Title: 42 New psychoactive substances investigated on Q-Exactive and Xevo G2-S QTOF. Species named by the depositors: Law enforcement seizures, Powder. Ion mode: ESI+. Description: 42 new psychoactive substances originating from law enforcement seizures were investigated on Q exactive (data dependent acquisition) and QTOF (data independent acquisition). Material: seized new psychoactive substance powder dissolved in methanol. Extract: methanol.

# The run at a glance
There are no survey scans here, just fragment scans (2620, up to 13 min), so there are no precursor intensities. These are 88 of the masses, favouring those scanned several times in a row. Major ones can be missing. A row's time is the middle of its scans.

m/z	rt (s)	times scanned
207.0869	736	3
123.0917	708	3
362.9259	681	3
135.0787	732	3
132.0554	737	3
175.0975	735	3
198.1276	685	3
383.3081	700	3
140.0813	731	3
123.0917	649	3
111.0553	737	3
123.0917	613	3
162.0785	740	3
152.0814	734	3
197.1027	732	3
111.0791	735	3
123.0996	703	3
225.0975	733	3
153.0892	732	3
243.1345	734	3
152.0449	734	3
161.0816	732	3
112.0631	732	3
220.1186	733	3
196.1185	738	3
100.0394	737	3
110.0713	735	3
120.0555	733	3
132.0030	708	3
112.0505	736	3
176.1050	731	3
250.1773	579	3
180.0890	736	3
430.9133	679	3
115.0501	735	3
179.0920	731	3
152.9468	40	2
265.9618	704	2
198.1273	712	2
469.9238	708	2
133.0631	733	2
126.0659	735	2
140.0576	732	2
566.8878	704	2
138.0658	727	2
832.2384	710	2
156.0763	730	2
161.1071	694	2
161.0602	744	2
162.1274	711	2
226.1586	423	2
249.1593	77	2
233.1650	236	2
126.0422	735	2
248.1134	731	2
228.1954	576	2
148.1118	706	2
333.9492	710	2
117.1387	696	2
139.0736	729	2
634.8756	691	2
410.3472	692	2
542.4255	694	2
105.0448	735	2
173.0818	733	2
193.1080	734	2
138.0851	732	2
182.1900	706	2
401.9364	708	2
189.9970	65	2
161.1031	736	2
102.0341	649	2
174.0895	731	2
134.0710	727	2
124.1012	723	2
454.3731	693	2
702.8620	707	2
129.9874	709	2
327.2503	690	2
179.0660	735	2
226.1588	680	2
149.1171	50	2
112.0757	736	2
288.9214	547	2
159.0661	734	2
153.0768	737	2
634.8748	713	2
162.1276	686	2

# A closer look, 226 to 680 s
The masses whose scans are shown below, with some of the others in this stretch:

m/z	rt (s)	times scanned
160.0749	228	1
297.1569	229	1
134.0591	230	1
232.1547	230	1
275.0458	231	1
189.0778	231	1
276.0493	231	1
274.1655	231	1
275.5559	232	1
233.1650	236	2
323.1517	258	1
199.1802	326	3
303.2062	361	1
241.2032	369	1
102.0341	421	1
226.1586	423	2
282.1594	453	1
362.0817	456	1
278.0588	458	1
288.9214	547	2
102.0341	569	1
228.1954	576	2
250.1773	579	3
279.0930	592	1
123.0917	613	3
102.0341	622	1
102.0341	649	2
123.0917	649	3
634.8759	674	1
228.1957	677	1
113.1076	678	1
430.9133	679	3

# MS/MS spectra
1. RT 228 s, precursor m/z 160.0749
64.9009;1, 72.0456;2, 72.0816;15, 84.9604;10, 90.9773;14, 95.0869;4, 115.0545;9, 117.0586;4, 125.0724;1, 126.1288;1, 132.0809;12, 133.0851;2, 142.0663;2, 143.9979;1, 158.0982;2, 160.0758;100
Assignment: Best ion formula, uncertain: C10H10NO+. Possibly formed in the source.

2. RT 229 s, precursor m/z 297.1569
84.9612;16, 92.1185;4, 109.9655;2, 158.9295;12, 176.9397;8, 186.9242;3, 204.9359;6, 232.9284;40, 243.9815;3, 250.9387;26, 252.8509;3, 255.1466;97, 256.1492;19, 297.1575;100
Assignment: Composition C16H22N2NaO2+; not identified further. Another ion of the same compound would help confirm this.

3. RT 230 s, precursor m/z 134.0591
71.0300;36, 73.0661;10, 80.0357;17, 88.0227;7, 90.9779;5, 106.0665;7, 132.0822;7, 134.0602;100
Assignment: Best ion formula, uncertain: C8H8NO+.

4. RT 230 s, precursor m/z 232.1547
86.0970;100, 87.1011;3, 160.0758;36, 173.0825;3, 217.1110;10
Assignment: Best ion formula, uncertain: C11H22NO4+. This spectrum alone may not be enough to confirm it.
Annotated peaks: m/z 86.0970 C5H12N+ (C6H10O4 lost)

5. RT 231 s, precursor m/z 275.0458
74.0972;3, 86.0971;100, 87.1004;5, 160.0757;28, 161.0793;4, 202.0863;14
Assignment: Tentative formulas, best first: C10H13Cl2N4O+, score 0.14. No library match.

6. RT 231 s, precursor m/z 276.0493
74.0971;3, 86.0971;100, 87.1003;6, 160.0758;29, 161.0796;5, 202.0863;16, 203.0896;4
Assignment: Tentative formulas, best first: C14H14NOS2+, score 0.09. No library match.

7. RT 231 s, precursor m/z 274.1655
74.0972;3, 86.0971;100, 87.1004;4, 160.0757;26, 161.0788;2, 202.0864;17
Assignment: Low-mass fragments fit 86.0971 C5H12N+. Commonly read as 86.0971 (leucine or isoleucine immonium), though other structures fit. Tentative formulas, best first: C13H24NO5+, score 0.38. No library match.

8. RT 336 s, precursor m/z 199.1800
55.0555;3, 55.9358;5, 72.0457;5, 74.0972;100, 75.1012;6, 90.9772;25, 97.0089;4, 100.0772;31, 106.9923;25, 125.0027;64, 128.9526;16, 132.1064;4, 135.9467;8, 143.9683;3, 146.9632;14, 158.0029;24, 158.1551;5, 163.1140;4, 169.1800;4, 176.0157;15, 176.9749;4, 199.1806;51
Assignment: C11H23N2O+; most likely C11H22N2O as [M+H]+. No structure assigned.

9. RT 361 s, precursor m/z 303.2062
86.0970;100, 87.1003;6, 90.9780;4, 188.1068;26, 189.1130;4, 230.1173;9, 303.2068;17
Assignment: Tentative formulas, best first: C18H27N2O2+, score 0.73. The first would be C18H26N2O2 as [M+H]+. If C18H27N2O2+: assigned product ions: 230.1173 C14H16NO2+, 188.1068 C12H14NO+, 86.0970 C5H12N+. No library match.

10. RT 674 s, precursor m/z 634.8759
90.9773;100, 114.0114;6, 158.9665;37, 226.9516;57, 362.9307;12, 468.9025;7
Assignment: Reads as salt cluster ion.

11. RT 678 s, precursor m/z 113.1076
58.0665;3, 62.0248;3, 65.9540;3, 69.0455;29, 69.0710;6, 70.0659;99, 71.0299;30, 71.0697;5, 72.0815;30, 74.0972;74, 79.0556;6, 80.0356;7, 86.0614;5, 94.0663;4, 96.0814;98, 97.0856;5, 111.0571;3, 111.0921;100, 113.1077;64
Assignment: C6H13N2+; most likely C6H12N2 as [M+H]+. No structure assigned.
Annotated peaks: m/z 69.0455 C3H5N2+ (C3H8 lost) | m/z 69.0710 C5H9+ (CH4N2 lost) | m/z 70.0659 C4H8N+ (C2H5N lost) | m/z 72.0815 C4H10N+ (C2H3N lost) | m/z 74.0972 C4H12N+ (C2HN lost) | m/z 96.0814 C6H10N+ (NH3 lost) | m/z 113.1077 C6H13N2+ (precursor)

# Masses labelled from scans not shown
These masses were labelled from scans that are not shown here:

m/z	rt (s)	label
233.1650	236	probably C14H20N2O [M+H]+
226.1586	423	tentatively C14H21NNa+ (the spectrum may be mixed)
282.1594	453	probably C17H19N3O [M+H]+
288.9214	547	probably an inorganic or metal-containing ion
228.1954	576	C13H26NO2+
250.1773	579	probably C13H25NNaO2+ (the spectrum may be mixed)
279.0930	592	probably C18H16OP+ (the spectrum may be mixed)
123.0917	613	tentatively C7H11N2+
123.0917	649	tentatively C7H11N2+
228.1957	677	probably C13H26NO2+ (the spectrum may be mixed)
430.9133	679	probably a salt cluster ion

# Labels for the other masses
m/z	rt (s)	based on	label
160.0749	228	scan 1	tentatively C10H10NO+
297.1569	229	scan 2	probably C16H22N2NaO2+
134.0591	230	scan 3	tentatively C8H8NO+
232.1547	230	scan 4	tentatively C11H22NO4+
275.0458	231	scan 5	unassigned
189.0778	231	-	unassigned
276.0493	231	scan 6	unassigned
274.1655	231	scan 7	unassigned
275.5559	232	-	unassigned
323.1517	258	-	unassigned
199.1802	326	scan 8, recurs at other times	probably C11H22N2O [M+H]+ (perhaps background, or a peak's tail)
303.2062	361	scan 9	unassigned
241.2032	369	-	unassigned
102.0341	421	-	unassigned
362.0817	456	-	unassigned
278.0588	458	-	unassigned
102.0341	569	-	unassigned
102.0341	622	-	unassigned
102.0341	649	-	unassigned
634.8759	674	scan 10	probably a salt cluster ion
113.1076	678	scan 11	probably C6H12N2 [M+H]+